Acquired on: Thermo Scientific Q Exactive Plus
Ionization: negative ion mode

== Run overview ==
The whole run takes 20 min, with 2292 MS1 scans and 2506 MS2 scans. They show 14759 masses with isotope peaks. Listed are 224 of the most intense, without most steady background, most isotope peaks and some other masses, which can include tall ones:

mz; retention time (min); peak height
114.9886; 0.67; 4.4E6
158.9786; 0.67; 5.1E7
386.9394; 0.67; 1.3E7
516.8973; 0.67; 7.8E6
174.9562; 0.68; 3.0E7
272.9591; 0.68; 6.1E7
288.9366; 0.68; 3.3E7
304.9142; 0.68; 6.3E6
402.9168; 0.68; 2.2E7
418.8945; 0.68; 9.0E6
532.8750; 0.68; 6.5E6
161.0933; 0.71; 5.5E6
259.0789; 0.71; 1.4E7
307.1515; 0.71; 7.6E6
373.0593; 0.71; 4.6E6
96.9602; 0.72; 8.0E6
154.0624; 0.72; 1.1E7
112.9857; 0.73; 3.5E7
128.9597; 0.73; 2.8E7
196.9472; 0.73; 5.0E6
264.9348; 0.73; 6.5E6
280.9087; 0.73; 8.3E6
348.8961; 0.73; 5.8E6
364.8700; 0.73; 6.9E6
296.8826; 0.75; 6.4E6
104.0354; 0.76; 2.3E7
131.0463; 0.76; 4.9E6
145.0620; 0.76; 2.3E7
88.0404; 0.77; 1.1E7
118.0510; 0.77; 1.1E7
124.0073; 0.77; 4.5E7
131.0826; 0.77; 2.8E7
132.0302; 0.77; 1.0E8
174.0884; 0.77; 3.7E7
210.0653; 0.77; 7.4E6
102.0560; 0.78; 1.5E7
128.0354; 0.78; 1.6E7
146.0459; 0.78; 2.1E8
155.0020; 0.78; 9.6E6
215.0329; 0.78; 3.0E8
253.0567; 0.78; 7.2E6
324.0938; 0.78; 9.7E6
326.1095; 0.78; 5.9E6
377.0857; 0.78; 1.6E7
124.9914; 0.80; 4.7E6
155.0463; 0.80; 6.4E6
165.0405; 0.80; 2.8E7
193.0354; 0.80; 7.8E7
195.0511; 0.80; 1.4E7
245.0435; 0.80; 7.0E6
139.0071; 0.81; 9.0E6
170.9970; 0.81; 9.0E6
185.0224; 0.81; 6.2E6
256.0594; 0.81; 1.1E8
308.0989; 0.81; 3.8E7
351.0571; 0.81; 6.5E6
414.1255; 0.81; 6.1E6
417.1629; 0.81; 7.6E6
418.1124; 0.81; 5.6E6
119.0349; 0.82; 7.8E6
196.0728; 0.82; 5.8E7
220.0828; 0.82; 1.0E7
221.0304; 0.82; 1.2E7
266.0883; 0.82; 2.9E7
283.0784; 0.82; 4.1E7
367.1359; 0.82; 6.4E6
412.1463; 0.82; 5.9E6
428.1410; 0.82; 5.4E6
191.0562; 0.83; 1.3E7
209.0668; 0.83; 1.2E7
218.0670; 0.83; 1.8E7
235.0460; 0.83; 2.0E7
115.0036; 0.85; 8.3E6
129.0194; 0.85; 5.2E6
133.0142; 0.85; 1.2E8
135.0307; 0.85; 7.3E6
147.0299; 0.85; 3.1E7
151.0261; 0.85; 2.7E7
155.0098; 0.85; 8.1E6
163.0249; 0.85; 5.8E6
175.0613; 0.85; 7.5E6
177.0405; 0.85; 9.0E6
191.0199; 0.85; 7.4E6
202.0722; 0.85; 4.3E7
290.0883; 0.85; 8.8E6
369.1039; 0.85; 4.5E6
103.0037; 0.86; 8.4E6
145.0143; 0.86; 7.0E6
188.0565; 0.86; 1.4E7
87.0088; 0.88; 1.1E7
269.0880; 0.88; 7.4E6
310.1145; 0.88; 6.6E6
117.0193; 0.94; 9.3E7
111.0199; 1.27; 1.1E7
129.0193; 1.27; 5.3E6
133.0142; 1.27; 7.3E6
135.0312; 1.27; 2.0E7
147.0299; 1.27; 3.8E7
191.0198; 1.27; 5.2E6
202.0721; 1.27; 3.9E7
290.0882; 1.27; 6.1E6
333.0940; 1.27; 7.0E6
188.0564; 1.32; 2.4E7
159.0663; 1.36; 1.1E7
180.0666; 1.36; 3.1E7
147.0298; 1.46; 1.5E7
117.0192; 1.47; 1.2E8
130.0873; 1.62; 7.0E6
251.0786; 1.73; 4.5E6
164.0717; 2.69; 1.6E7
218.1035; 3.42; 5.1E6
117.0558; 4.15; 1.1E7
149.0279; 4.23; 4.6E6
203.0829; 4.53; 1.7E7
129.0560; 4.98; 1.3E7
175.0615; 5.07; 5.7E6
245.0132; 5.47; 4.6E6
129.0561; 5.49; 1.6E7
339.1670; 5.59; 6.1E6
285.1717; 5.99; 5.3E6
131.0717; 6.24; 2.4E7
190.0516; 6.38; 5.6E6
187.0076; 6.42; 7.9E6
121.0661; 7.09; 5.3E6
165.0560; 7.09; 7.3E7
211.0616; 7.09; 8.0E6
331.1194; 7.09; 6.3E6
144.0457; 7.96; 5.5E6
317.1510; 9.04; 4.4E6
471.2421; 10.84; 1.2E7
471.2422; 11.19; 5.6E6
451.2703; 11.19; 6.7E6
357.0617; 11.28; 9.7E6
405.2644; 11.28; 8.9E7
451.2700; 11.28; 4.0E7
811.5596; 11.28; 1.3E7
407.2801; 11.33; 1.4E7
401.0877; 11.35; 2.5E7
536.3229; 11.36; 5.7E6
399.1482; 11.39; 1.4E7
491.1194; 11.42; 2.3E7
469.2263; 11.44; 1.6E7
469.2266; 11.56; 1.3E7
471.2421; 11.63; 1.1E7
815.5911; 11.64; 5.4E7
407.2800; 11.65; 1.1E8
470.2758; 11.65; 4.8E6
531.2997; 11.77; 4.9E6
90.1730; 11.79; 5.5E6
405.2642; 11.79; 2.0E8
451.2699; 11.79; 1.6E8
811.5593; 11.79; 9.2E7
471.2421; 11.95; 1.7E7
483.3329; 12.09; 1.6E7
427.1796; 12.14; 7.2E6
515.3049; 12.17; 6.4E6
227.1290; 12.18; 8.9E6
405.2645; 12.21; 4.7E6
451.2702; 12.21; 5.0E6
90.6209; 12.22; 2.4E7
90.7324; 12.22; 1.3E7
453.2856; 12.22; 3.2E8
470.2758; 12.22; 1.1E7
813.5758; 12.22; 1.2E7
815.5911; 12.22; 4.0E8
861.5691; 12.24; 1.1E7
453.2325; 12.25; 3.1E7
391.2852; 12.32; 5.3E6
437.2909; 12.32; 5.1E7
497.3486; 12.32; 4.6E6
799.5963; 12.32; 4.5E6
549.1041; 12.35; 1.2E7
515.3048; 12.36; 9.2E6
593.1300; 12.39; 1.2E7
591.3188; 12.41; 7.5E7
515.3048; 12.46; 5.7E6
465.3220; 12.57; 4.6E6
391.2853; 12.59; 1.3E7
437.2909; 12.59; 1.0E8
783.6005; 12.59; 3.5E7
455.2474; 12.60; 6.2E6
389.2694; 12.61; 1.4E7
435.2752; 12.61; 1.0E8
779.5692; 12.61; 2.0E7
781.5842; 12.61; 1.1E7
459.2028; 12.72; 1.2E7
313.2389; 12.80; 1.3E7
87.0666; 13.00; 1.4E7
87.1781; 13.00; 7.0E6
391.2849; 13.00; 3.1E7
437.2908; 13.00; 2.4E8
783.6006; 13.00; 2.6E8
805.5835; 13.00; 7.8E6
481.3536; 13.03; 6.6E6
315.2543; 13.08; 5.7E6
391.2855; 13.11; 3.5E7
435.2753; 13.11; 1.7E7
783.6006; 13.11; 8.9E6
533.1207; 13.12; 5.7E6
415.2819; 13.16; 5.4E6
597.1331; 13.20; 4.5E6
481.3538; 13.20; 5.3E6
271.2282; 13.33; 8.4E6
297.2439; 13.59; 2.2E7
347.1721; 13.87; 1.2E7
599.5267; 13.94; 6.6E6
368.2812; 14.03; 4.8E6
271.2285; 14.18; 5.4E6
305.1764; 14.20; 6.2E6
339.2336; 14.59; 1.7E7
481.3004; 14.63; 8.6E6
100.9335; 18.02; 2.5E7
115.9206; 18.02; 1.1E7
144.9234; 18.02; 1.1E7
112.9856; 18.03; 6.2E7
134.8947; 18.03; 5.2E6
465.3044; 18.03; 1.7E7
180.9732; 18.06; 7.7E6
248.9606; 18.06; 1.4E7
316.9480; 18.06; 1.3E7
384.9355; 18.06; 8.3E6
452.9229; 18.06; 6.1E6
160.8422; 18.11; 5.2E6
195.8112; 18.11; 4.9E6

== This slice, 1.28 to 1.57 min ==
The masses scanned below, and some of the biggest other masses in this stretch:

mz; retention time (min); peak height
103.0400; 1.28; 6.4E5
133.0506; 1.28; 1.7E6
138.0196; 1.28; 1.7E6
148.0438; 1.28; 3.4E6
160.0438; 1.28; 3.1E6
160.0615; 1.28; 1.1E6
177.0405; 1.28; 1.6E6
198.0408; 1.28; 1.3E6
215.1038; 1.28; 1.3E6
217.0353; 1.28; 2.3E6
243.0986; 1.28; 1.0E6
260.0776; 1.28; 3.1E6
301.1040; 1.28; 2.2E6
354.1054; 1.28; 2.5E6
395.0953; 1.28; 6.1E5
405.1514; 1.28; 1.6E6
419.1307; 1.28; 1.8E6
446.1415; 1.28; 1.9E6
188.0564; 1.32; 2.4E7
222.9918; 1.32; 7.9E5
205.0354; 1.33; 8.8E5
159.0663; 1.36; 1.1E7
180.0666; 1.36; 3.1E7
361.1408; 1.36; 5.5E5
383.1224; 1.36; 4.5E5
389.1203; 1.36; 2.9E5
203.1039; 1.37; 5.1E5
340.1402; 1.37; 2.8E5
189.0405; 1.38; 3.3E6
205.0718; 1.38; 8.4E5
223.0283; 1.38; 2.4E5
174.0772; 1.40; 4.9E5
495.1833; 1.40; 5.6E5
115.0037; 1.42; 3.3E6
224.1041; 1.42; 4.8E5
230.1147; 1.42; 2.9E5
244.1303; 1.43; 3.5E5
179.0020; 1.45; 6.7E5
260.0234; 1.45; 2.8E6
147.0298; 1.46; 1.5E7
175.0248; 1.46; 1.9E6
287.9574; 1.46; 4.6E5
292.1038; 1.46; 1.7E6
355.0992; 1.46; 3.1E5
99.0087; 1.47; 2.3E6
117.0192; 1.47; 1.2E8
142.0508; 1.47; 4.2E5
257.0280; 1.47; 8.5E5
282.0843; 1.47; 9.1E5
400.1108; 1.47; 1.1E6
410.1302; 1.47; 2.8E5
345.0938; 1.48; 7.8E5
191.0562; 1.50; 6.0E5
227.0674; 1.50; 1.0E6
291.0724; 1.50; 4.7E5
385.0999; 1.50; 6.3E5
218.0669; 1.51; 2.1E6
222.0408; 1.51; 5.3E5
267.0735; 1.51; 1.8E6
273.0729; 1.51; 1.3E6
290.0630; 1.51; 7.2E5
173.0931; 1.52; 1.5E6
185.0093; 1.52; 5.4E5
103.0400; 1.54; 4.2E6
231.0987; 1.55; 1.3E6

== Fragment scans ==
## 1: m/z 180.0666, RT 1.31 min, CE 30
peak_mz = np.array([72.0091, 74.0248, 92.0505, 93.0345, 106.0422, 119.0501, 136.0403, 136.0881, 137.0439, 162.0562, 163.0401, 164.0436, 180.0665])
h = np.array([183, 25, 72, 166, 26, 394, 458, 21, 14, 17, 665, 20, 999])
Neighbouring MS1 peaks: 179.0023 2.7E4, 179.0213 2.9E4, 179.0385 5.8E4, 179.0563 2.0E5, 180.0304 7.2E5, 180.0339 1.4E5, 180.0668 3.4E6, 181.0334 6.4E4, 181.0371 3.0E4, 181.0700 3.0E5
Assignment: Tentative: Tyrosine (C9H11NO3, [M-H]-), C(N)(Cc1ccc(O)cc1)C(=O)O, or a close isomer.
Annotated peaks:
  m/z 72.0091 C2H2NO2-
  m/z 74.0248 C2H4NO2-
  m/z 93.0345 C6H5O-
  m/z 119.0501 C8H7O-
  m/z 162.0562 C9H8NO2-
  m/z 163.0401 C9H7O3-
  m/z 180.0665 precursor

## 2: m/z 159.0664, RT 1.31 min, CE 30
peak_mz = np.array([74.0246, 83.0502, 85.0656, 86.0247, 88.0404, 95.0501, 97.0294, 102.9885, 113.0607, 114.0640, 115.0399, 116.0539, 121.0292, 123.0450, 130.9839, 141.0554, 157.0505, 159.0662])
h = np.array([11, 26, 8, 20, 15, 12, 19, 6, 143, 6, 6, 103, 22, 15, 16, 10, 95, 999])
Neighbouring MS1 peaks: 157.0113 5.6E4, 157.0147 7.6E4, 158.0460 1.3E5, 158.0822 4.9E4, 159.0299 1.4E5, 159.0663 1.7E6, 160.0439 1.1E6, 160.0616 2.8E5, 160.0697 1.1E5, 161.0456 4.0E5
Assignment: Ion formula C7H11O4-; adduct and structure open.

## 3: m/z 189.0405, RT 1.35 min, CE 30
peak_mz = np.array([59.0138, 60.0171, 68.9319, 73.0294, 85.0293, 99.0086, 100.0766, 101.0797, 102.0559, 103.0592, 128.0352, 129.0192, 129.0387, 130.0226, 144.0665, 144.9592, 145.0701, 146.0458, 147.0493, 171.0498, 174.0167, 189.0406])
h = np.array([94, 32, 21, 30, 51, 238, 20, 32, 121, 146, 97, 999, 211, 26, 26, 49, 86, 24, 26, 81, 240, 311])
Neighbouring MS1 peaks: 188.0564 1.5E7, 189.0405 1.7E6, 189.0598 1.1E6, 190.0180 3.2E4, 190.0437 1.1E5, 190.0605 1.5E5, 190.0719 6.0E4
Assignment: Ion formula C7H9O6-; adduct and structure open. A better scan would help confirm this.
Annotated peaks:
  m/z 59.0138 C2H3O2-
  m/z 85.0293 C4H5O2-
  m/z 99.0086 C4H3O3-
  m/z 129.0192 C5H5O4-
  m/z 174.0167 C6H6O6-•
  m/z 189.0406 precursor

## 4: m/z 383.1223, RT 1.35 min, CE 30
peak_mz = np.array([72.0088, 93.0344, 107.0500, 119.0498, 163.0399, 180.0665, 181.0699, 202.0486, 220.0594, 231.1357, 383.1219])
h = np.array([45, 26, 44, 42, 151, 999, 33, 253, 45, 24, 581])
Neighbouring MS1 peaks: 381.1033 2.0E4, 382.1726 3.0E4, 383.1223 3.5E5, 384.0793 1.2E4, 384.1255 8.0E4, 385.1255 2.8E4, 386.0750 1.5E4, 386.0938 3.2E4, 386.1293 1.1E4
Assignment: Comes out with scan 1, and together they fit one molecule, C9H11NO3, as [M-H]- there and [2M+Na-2H]- here. The ion is then C18H20N2NaO6-.
Annotated peaks:
  m/z 72.0088 C2H2NO2-
  m/z 107.0500 C7H7O-
  m/z 119.0498 C8H7O-
  m/z 163.0399 C9H7O3-
  m/z 180.0665 C9H10NO3-
  m/z 202.0486 C9H9NNaO3-
  m/z 220.0594 C9H11NNaO4-
  m/z 383.1219 precursor

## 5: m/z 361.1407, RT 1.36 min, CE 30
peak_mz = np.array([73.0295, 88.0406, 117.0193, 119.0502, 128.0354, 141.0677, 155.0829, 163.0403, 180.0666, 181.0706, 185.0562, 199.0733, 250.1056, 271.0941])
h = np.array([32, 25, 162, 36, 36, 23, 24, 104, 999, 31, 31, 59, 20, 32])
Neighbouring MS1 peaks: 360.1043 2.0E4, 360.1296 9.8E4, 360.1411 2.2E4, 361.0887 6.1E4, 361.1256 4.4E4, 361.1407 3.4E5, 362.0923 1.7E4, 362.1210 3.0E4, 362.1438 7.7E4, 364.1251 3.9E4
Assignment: Elutes with scan 1, and together they fit one molecule, C9H11NO3, as [M-H]- there and [2M-H]- here. That would make the ion C18H21N2O6-.
Annotated peaks:
  m/z 117.0193 C4H5O4-
  m/z 163.0403 C9H7O3-
  m/z 180.0666 C9H10NO3-
  m/z 199.0733 C8H11N2O4-

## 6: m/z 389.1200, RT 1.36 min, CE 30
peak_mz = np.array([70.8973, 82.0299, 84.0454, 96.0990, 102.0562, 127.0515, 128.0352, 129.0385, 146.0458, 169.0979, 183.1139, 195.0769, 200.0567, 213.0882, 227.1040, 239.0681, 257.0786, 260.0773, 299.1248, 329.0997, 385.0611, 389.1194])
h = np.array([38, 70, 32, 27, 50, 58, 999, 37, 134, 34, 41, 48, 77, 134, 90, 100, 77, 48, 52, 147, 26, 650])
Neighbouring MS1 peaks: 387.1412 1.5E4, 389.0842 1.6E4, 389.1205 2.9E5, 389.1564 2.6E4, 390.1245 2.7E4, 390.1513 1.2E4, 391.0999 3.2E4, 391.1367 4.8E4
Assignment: Ion formula probably C15H21N2O10-. Class: Carboxylic acids and derivatives.
Annotated peaks:
  m/z 82.0299 C4H4NO-
  m/z 102.0562 C4H8NO2-
  m/z 127.0515 C5H7N2O2-
  m/z 128.0352 C5H6NO3-
  m/z 146.0458 C5H8NO4-
  m/z 183.1139 C9H15N2O2-
  m/z 195.0769 C9H11N2O3-
  m/z 200.0567 C8H10NO5-
  m/z 213.0882 C9H13N2O4-
  m/z 227.1040 C10H15N2O4-
  m/z 239.0681 C10H11N2O5-
  m/z 257.0786 C10H13N2O6-
  m/z 260.0773 C10H14NO7-
  m/z 299.1248 C13H19N2O6-
  m/z 329.0997 C13H17N2O8-
  m/z 389.1194 precursor

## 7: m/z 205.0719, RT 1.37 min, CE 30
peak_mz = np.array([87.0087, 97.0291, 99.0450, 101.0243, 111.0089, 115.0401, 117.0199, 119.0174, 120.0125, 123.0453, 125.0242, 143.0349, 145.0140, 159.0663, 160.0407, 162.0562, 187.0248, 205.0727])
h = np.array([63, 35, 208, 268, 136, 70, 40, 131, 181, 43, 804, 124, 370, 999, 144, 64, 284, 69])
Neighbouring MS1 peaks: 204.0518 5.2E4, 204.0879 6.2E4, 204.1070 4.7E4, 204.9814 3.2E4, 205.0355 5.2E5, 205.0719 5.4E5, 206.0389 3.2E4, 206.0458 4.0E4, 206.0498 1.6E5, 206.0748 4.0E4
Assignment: Ion formula C8H13O6-; adduct and structure open.
Annotated peaks:
  m/z 87.0087 C3H3O3-
  m/z 99.0450 C5H7O2-
  m/z 101.0243 C4H5O3-
  m/z 111.0089 C5H3O3-
  m/z 115.0401 C5H7O3-
  m/z 117.0199 C4H5O4-
  m/z 123.0453 C7H7O2-
  m/z 125.0242 C6H5O3-
  m/z 143.0349 C6H7O4-
  m/z 145.0140 C5H5O5-
  m/z 159.0663 C7H11O4-
  m/z 205.0727 precursor

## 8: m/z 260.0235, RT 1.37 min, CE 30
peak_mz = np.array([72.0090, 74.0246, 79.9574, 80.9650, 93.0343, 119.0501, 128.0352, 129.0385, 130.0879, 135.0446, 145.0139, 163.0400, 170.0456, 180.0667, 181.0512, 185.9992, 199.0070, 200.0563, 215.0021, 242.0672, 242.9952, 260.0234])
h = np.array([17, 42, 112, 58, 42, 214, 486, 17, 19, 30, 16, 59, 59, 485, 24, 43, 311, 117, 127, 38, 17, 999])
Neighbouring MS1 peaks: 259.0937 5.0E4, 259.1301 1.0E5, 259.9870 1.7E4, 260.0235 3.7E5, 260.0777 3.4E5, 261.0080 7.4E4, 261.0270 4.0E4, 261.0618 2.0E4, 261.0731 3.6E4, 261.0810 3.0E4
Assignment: Tentatively tyrosine O-sulfate, NC(Cc1ccc(OS(=O)(=O)O)cc1)C(=O)O (C9H11NO6S, [M-H]-). The spectrum may be mixed.
Ranked candidates for C9H11NO6S [M-H]-:
  tyrosine O-sulfate, NC(Cc1ccc(OS(=O)(=O)O)cc1)C(=O)O: 64%
  something else: 36%
Annotated peaks:
  m/z 74.0246 C2H4NO2-
  m/z 80.9650 HO3S-
  m/z 93.0343 C6H5O-
  m/z 119.0501 C8H7O-
  m/z 128.0352 C5H6NO3-
  m/z 135.0446 C8H7O2-
  m/z 163.0400 C9H7O3-
  m/z 170.0456 C7H8NO4-
  m/z 180.0667 C9H10NO3-
  m/z 181.0512 C9H9O4-
  m/z 199.0070 C8H7O4S-
  m/z 200.0563 C8H10NO5-
  m/z 215.0021 C8H7O5S-
  m/z 260.0234 precursor

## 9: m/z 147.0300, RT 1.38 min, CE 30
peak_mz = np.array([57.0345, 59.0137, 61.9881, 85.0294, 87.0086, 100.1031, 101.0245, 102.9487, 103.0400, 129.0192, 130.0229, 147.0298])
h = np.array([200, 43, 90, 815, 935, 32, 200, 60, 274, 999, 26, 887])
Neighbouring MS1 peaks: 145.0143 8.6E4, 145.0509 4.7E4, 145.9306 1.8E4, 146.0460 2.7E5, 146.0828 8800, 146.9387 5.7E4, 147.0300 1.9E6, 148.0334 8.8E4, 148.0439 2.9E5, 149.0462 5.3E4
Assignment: Neutral formula C5H8O5 ([M-H]-); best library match Citramalic acid, SMILES CC(O)(CC(=O)O)C(=O)O. Ambiguous: 3-Hydroxyglutaric acid (O=C(O)CC(O)CC(=O)O) fits too. Compound class: Lipids and lipid-like molecules / Fatty Acyls.
Annotated peaks:
  m/z 57.0345 C3H5O-
  m/z 59.0137 C2H3O2-
  m/z 85.0294 C4H5O2-
  m/z 87.0086 C3H3O3-
  m/z 101.0245 C4H5O3-
  m/z 103.0400 C4H7O3-
  m/z 129.0192 C5H5O4-
  m/z 147.0298 precursor

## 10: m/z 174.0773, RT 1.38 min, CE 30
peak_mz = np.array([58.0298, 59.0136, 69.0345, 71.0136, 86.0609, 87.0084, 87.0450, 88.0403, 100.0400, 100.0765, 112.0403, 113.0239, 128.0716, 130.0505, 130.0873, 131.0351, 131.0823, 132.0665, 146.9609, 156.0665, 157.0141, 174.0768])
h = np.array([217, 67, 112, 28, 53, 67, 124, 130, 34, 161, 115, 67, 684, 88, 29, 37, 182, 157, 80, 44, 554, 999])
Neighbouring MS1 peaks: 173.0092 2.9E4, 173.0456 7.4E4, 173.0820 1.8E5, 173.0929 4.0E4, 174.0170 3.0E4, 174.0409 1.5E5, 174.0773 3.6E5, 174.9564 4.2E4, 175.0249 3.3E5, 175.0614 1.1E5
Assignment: Ion formula C7H12NO4-; adduct and structure open.
Annotated peaks:
  m/z 58.0298 C2H4NO-
  m/z 59.0136 C2H3O2-
  m/z 69.0345 C4H5O-
  m/z 71.0136 C3H3O2-
  m/z 86.0609 C4H8NO-
  m/z 87.0084 C3H3O3-
  m/z 87.0450 C4H7O2-
  m/z 88.0403 C3H6NO2-
  m/z 100.0400 C4H6NO2-
  m/z 100.0765 C5H10NO-
  m/z 112.0403 C5H6NO2-
  m/z 113.0239 C5H5O3-
  m/z 128.0716 C6H10NO2-
  m/z 130.0505 C5H8NO3-
  m/z 130.0873 C6H12NO2-
  m/z 131.0351 C5H7O4-
  m/z 132.0665 C5H10NO3-
  m/z 156.0665 C7H10NO3-
  m/z 174.0768 precursor

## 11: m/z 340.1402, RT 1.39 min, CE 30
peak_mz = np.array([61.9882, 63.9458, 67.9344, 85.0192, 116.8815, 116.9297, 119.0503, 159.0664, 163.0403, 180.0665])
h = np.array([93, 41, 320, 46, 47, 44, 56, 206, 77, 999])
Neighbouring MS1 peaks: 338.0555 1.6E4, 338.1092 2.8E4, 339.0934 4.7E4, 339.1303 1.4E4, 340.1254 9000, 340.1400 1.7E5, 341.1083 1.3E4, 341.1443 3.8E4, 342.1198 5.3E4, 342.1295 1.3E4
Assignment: Ion formula C16H22NO7-; adduct and structure open. Class: Carboxylic acids and derivatives.
Annotated peaks:
  m/z 119.0503 C8H7O-
  m/z 159.0664 C7H11O4-
  m/z 163.0403 C9H7O3-
  m/z 180.0665 C9H10NO3-

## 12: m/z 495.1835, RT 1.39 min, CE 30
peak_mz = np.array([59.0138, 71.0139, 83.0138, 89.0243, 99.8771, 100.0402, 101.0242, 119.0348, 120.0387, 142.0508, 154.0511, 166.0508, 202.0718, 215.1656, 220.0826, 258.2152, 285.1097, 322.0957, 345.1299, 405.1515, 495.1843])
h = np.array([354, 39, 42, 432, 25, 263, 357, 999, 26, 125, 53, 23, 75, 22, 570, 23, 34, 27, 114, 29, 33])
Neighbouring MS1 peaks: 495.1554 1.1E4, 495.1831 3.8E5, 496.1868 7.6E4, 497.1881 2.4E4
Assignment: Tentatively (NAG)(NAM)-None, CC(=O)NC1C(OC2C(CO)OC(O)C(NC(C)=O)C2OC(C)C(=O)O)OC(CO)C(O)C1O (C19H32N2O13, [M-H]-). Class: Organooxygen compounds.
Ranked candidates for C19H32N2O13 [M-H]-:
  (NAG)(NAM)-None, CC(=O)NC1C(OC2C(CO)OC(O)C(NC(C)=O)C2OC(C)C(=O)O)OC(CO)C(O)C1O: 55%
  CC(=O)NC(C=O)C(OC(C)C(=O)O)C(OC1OC(CO)C(O)C(O)C1NC(C)=O)C(O)CO: 6%
  CC(=O)NC1C(OC2C(O)C(CO)OC(OC(C=O)CO)C2NC(C)=O)OC(CO)C(O)C1O: 4%
  CCOC(=O)CC(=O)NC1C(O)OC(CO)C(OC2OC(CO)C(O)C(O)C2NC(C)=O)C1O: 3%
  CC(=O)NC1C(O)OC(CO)C(O)C1OC(C)(C(=O)O)C1OC(CO)C(O)C(O)C1NC(C)=O: 3%
  something else: 29%
Annotated peaks:
  m/z 59.0138 C2H3O2-
  m/z 83.0138 C4H3O2-
  m/z 89.0243 C3H5O3-
  m/z 100.0402 C4H6NO2-
  m/z 101.0242 C4H5O3-
  m/z 119.0348 C4H7O4-
  m/z 142.0508 C6H8NO3-
  m/z 154.0511 C7H8NO3-
  m/z 202.0718 C8H12NO5-
  m/z 220.0826 C8H14NO6-
  m/z 345.1299 C14H21N2O8-
  m/z 495.1843 precursor

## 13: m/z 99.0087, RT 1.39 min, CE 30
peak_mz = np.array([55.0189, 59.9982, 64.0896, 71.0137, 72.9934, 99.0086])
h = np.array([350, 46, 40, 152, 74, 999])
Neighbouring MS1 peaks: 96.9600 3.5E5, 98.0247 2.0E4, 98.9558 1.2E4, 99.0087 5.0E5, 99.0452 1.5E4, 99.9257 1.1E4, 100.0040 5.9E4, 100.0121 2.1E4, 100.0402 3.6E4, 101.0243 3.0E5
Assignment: Ion formula C4H3O3-; adduct and structure open.
Annotated peaks:
  m/z 55.0189 C3H3O-
  m/z 71.0137 C3H3O2-
  m/z 72.9934 C2HO3-
  m/z 99.0086 precursor

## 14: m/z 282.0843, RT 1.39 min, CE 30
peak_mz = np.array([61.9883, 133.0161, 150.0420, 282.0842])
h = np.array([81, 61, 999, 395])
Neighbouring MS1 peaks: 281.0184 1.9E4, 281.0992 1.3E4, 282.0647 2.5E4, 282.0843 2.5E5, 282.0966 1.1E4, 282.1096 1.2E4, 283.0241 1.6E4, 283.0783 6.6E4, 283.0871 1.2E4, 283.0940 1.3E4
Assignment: [M-H]- of Guanosine (C10H13N5O5); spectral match. Nc1nc(=O)c2ncn(C3OC(CO)C(O)C3O)c2[nH]1. Class: Nucleosides, nucleotides, and analogues > Purine nucleosides.
Annotated peaks:
  m/z 150.0420 C5H4N5O- (*n1cnc2c(=O)nc(N)[nH]c21)
  m/z 282.0842 precursor

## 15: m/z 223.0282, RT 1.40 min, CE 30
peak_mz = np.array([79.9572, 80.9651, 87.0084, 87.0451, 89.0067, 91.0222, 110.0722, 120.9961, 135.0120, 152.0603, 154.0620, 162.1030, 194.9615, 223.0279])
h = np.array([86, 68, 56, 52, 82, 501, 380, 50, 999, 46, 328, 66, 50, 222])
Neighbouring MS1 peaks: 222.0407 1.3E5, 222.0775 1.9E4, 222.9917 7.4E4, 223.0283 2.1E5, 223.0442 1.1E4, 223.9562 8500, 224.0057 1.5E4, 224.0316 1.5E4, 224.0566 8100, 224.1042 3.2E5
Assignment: Ion formula C7H11O6S-; adduct and structure open.
Annotated peaks:
  m/z 80.9651 HO3S-
  m/z 87.0084 C3H3O3-
  m/z 87.0451 C4H7O2-
  m/z 89.0067 C3H5OS-
  m/z 91.0222 C3H7OS-
  m/z 120.9961 C3H5O3S-
  m/z 135.0120 C4H7O3S-
  m/z 223.0279 precursor

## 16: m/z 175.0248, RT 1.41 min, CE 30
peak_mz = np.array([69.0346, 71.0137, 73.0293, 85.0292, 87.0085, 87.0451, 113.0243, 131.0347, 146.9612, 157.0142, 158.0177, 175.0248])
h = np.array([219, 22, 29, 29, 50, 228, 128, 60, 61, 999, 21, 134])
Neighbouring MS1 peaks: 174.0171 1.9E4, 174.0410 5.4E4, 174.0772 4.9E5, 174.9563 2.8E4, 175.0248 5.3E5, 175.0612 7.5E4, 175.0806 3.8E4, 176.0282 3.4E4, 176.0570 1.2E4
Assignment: Level 2: Tricarballylic acid | C6H8O6 | [M-H]- | OC(=O)CC(CC(=O)O)C(=O)O.
Annotated peaks:
  m/z 69.0346 C4H5O-
  m/z 71.0137 C3H3O2-
  m/z 85.0292 C4H5O2-
  m/z 87.0451 C4H7O2-
  m/z 113.0243 C5H5O3-
  m/z 131.0347 C5H7O4-
  m/z 157.0142 C6H5O5-
  m/z 175.0248 precursor

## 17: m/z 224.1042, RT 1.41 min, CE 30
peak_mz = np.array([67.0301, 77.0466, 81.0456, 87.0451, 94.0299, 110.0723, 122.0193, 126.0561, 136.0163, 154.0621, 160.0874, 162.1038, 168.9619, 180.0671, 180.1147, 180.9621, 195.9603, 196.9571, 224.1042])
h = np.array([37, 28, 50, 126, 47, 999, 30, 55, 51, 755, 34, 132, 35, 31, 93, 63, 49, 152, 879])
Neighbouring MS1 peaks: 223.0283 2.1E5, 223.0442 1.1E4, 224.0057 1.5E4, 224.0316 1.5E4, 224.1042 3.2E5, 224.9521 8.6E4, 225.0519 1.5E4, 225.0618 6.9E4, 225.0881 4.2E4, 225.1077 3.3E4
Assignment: Ion C10H14N3O3-, likely [M-H]- of C10H15N3O3; structure open. Class: Carboxylic acids and derivatives.
Ranked candidates for C10H15N3O3 [M-H]-:
  His-C4:0, CCCC(=O)NC(Cc1ncc[nH]1)C(=O)O: 29%
  C4:0 N-Acyl Histidine, CCCC(=O)NC(Cc1cnc[nH]1)C(=O)O (in silico): 6%
  something else: 65%
Annotated peaks:
  m/z 81.0456 C4H5N2-
  m/z 87.0451 C4H7O2-
  m/z 94.0299 C5H4NO-
  m/z 110.0723 C5H8N3-
  m/z 126.0561 C6H8NO2-
  m/z 154.0621 C6H8N3O2-
  m/z 162.1038 C9H12N3-
  m/z 180.1147 C9H14N3O-
  m/z 224.1042 precursor

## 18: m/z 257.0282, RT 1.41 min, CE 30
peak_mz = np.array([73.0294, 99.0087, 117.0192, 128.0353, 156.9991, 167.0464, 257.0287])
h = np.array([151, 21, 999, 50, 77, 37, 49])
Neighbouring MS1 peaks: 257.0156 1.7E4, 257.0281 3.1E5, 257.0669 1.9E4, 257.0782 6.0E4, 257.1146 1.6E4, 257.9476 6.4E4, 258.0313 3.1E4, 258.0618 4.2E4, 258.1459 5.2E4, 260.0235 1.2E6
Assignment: Appears at about the same time as scan 16, and the two masses fit one molecule, C6H8O6, as [M-H]- there and [M-H+CH3COONa]- here. So this ion is probably C8H10NaO8-.
Annotated peaks:
  m/z 73.0294 C3H5O2-
  m/z 117.0192 C4H5O4-
  m/z 257.0287 precursor

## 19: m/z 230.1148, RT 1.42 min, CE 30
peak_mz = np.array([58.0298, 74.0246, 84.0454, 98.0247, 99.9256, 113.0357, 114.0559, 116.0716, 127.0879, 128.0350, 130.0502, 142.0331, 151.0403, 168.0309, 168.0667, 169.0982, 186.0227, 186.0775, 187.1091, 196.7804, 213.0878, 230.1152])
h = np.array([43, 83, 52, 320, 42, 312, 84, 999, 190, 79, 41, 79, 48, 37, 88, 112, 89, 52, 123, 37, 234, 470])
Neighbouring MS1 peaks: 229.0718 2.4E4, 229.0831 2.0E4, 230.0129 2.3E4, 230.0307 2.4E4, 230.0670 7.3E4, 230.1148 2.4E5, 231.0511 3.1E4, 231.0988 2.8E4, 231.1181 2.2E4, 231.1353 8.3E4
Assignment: Ion formula C9H16N3O4-; adduct and structure open. Class: Carboxylic acids and derivatives.
Annotated peaks:
  m/z 58.0298 C2H4NO-
  m/z 74.0246 C2H4NO2-
  m/z 84.0454 C4H6NO-
  m/z 98.0247 C4H4NO2-
  m/z 113.0357 C4H5N2O2-
  m/z 114.0559 C5H8NO2-
  m/z 116.0716 C5H10NO2-
  m/z 127.0879 C6H11N2O-
  m/z 128.0350 C5H6NO3-
  m/z 130.0502 C5H8NO3-
  m/z 151.0403 C8H7O3-
  m/z 168.0667 C8H10NO3-
  m/z 169.0982 C8H13N2O2-
  m/z 186.0775 C8H12NO4-
  m/z 187.1091 C8H15N2O3-
  m/z 213.0878 C9H13N2O4-
  m/z 230.1152 precursor

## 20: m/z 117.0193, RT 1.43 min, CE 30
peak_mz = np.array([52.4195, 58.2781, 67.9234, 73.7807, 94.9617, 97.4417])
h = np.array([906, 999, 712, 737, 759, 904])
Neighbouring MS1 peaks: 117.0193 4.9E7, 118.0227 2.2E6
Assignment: Ion formula C4H5O4-; adduct and structure open. Another ion of the same compound would help confirm this. Much of the strong signal is not assigned to this ion.

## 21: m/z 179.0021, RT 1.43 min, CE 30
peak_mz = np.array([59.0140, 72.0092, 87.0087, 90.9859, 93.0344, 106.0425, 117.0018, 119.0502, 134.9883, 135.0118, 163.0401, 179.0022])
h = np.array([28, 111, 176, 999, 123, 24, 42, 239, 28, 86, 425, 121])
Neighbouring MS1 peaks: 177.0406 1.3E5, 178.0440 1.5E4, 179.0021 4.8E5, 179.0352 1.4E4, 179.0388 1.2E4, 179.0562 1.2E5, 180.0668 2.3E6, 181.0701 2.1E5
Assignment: Ion C5H7O5S-, likely [M-H]- of C5H8O5S; structure open.
Ranked candidates for C5H8O5S [M-H]-:
  3-(carboxymethylsulfanyl)-2-hydroxypropanoic acid, O=C(O)CSCC(O)C(=O)O: 44%
  O=C(O)CSC(CO)C(=O)O (in silico): 4%
  S-(2-hydroxyacetyl) 2,3-dihydroxypropanethioate, O=C(CO)SC(=O)C(O)CO: 3%
  something else: 49%
Annotated peaks:
  m/z 87.0087 C3H3O3-
  m/z 90.9859 C2H3O2S-
  m/z 117.0018 C4H5O2S-
  m/z 135.0118 C4H7O3S-
  m/z 179.0022 precursor

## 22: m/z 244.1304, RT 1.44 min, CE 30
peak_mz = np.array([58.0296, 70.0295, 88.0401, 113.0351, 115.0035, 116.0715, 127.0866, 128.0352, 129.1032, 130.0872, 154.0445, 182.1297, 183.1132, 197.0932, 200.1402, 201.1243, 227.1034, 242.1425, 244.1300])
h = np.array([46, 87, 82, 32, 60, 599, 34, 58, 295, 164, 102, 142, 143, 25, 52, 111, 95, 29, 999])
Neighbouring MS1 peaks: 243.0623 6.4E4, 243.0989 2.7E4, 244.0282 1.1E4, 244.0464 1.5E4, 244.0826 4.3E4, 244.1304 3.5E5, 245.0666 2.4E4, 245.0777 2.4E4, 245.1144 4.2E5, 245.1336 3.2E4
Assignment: [M-H]- of C10H19N3O4; a weak lead is Glutaminyl-Valine, CC(C)C(NC(=O)C(N)CCC(N)=O)C(=O)O or something close to it. Class: Carboxylic acids and derivatives.
Ranked candidates for C10H19N3O4 [M-H]-:
  Glutaminyl-Valine, CC(C)C(NC(=O)C(N)CCC(N)=O)C(=O)O: 40%
  something else: 60%
Annotated peaks:
  m/z 58.0296 C2H4NO-
  m/z 70.0295 C3H4NO-
  m/z 88.0401 C3H6NO2-
  m/z 113.0351 C4H5N2O2-
  m/z 115.0035 C4H3O4-
  m/z 116.0715 C5H10NO2-
  m/z 128.0352 C5H6NO3-
  m/z 129.1032 C6H13N2O-
  m/z 130.0872 C6H12NO2-
  m/z 182.1297 C9H16N3O-
  m/z 183.1132 C9H15N2O2-
  m/z 197.0932 C9H13N2O3-
  m/z 200.1402 C9H18N3O2-
  m/z 201.1243 C9H17N2O3-
  m/z 227.1034 C10H15N2O4-
  m/z 244.1300 precursor

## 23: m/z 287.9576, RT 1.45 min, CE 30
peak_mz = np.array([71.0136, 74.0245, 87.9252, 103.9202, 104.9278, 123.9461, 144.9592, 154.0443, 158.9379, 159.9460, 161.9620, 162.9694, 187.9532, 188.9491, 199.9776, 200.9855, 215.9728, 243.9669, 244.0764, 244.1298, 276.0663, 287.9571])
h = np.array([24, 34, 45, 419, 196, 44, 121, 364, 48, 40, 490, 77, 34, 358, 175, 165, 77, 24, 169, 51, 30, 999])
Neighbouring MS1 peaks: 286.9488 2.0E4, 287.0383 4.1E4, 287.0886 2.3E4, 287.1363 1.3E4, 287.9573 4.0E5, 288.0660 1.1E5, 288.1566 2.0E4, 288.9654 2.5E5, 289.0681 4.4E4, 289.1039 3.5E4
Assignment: Reads as inorganic or metal-containing ion.

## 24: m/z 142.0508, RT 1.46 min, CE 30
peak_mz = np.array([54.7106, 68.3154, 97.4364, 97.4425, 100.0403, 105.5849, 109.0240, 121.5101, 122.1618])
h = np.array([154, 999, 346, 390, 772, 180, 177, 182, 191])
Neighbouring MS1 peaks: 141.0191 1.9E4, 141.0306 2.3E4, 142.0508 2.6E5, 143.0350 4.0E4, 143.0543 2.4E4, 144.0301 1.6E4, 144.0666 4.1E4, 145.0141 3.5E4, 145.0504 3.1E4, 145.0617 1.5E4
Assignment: Ion C6H8NO3-, likely [M-H]- of C6H9NO3; structure open. Much of the strong signal is not assigned to this ion.

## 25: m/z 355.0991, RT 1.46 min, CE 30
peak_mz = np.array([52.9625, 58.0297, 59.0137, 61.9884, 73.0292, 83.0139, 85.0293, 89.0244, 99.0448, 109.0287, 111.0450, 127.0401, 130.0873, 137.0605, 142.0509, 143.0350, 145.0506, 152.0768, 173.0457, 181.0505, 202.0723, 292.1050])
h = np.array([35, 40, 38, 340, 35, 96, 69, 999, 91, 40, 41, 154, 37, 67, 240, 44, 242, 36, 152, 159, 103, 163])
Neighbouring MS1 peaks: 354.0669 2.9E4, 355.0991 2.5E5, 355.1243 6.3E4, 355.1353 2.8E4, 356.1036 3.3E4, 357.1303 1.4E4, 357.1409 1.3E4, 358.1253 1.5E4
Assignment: Formula candidates: C11H19N2O11-, score 0.81. Assuming C11H19N2O11-: fragments: 202.0723 C8H12NO5-, 181.0505 C9H9O4-, 173.0457 C7H9O5-, 145.0506 C6H9O4-, 143.0350 C6H7O4-, 142.0509 C6H8NO3-, 137.0605 C8H9O2-, 127.0401 C6H7O3-, 111.0450 C6H7O2-, 109.0287 C6H5O2-, 99.0448 C5H7O2-, 89.0244 C3H5O3-, 85.0293 C4H5O2-, 83.0139 C4H3O2-, 58.0297 C2H4NO-. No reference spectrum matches.

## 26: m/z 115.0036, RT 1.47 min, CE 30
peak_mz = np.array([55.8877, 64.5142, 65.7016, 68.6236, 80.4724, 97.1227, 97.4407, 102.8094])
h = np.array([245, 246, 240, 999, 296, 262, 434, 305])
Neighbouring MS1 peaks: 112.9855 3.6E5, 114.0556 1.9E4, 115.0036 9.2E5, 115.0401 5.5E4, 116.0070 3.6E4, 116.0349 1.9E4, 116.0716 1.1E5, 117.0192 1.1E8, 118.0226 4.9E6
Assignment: Ion formula C4H3O4-; adduct and structure open. A better scan would help confirm this. Much of the strong signal is not assigned to this ion.

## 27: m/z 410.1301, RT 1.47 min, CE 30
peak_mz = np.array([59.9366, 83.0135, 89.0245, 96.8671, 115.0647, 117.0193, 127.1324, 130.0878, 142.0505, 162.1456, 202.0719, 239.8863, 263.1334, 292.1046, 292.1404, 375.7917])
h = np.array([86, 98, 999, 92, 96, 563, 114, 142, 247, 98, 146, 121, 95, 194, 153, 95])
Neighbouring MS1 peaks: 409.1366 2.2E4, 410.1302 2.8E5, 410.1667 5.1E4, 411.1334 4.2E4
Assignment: Ion formula probably C15H24NO12-.
Annotated peaks:
  m/z 83.0135 C4H3O2-
  m/z 89.0245 C3H5O3-
  m/z 117.0193 C4H5O4-
  m/z 130.0878 C6H12NO2-
  m/z 142.0505 C6H8NO3-
  m/z 202.0719 C8H12NO5-
  m/z 292.1046 C11H18NO8-
  m/z 292.1404 C12H22NO7-

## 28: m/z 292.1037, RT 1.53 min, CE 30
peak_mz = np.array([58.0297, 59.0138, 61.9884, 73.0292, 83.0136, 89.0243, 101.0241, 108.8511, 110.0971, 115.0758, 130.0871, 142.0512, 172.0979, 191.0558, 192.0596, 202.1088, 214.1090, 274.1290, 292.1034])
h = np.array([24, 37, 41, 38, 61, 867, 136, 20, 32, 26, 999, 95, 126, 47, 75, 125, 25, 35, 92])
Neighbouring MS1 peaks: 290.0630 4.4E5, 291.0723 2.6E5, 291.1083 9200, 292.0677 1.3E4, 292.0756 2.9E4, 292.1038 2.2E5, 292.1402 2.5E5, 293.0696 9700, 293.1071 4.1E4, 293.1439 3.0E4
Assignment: [M-H]- of C11H19NO8; a weak lead is N-Acetylmuramic Acid, CC(=O)NC1C(O)OC(CO)C(O)C1OC(C)C(=O)O or something close to it. Class: Organooxygen compounds. The spectrum may be mixed.
Ranked candidates for C11H19NO8 [M-H]-:
  N-Acetylmuramic Acid, CC(=O)NC1C(O)OC(CO)C(O)C1OC(C)C(=O)O: 72%
  CC(=O)OC1OC(CO)C(O)C(OC(C)C(=O)O)C1N: 8%
  CC(=O)NC1C(O)OC(CO)C(O)C1OCCC(=O)O: 3%
  CC(=O)NC1C(O)OC(CO)C(O)C1OC(=O)C(C)O: 3%
  something else: 14%
Annotated peaks:
  m/z 83.0136 C4H3O2-
  m/z 89.0243 C3H5O3-
  m/z 101.0241 C4H5O3-
  m/z 130.0871 C6H12NO2-
  m/z 142.0512 C6H8NO3-
  m/z 172.0979 C8H14NO3-
  m/z 191.0558 C7H11O6-
  m/z 202.1088 C9H16NO4-
  m/z 292.1034 precursor

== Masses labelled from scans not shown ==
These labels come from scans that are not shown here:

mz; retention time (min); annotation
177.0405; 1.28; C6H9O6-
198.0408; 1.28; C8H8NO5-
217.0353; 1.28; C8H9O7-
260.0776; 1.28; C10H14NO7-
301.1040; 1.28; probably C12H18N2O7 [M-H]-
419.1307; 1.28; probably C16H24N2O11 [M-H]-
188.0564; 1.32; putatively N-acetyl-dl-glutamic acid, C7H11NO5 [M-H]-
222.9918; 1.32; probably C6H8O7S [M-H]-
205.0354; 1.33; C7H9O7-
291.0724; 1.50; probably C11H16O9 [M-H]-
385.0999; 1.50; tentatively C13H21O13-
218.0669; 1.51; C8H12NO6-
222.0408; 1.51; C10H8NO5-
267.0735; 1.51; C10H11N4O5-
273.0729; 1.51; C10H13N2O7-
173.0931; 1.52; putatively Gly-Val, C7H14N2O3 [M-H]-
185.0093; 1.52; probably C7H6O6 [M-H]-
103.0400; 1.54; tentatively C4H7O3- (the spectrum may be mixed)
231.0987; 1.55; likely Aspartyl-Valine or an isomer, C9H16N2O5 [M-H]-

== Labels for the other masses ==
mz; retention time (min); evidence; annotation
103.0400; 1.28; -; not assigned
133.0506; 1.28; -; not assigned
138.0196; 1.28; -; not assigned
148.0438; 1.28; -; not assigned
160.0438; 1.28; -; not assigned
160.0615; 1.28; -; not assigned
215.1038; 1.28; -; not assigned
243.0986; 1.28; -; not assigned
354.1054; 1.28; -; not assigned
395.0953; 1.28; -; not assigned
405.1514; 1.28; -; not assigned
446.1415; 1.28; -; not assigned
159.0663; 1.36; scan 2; probably C7H11O4-
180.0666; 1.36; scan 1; tentatively Tyrosine or an isomer, C9H11NO3 [M-H]-
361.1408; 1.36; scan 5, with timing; probably [2M-H]- of the molecule that gives 180.0666 (tentatively Tyrosine or an isomer)
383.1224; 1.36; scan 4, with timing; probably [2M+Na-2H]- of the molecule that gives 180.0666 (tentatively Tyrosine or an isomer)
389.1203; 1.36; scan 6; tentatively C15H21N2O10-
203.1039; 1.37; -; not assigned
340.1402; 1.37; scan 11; C16H22NO7-
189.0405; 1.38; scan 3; probably C7H9O6-
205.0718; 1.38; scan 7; C8H13O6-
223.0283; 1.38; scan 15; C7H11O6S-
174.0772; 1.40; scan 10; C7H12NO4-
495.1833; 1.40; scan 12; tentatively (NAG)(NAM)-None, C19H32N2O13 [M-H]-
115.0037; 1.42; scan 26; probably C4H3O4- (the spectrum may be mixed)
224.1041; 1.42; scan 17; probably C10H15N3O3 [M-H]-
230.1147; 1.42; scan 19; C9H16N3O4-
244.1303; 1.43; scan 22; tentatively Glutaminyl-Valine or an isomer, C10H19N3O4 [M-H]-
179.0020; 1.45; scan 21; probably C5H8O5S [M-H]-
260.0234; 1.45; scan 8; tentatively tyrosine O-sulfate, C9H11NO6S [M-H]- (the spectrum may be mixed)
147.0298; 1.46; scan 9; putatively Citramalic acid or an isomer, C5H8O5 [M-H]-
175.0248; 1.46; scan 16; putatively Tricarballylic acid, C6H8O6 [M-H]-
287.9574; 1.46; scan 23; probably an inorganic or metal-containing ion
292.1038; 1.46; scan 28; tentatively N-Acetylmuramic Acid or an isomer, C11H19NO8 [M-H]- (the spectrum may be mixed)
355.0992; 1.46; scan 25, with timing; probably [M+NO3]- of the molecule that gives 292.1038 (tentatively N-Acetylmuramic Acid or an isomer)
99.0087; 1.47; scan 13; C4H3O3-
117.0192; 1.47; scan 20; probably C4H5O4- (the spectrum may be mixed)
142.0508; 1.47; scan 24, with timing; C6H8NO3-, probably an in-source fragment of the molecule that gives 410.1302 (tentatively C15H24NO12-)
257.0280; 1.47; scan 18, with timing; probably [M-H+CH3COONa]- of the molecule that gives 175.0248 (putatively Tricarballylic acid)
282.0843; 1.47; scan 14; putatively Guanosine, C10H13N5O5 [M-H]-
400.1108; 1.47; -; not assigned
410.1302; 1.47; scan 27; tentatively C15H24NO12-
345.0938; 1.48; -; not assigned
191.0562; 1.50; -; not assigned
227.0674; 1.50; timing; probably [M-H]- of the molecule that gives 273.0729 (C9H12N2O5)
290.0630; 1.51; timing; probably [M+NO3]- of the molecule that gives 273.0729 (C9H12N2O5)

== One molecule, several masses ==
- At 1.36 min, 3 masses probably come from one molecule, tentatively Tyrosine or an isomer (C9H11NO3): 180.0666 [M-H]-, 361.1408 [2M-H]- and 383.1224 [2M+Na-2H]-.
- At 1.46 min, 2 masses probably come from one molecule, putatively Tricarballylic acid (C6H8O6): 175.0248 [M-H]- and 257.0280 [M-H+CH3COONa]-.
- At 1.46 min, 2 masses probably come from one molecule, tentatively N-Acetylmuramic Acid or an isomer (C11H19NO8): 292.1038 [M-H]- and 355.0992 [M+NO3]-.
- At 1.51 min, 3 masses probably come from one molecule, C9H12N2O5: 273.0729 [M+HCOO]-, 227.0674 [M-H]- and 290.0630 [M+NO3]-.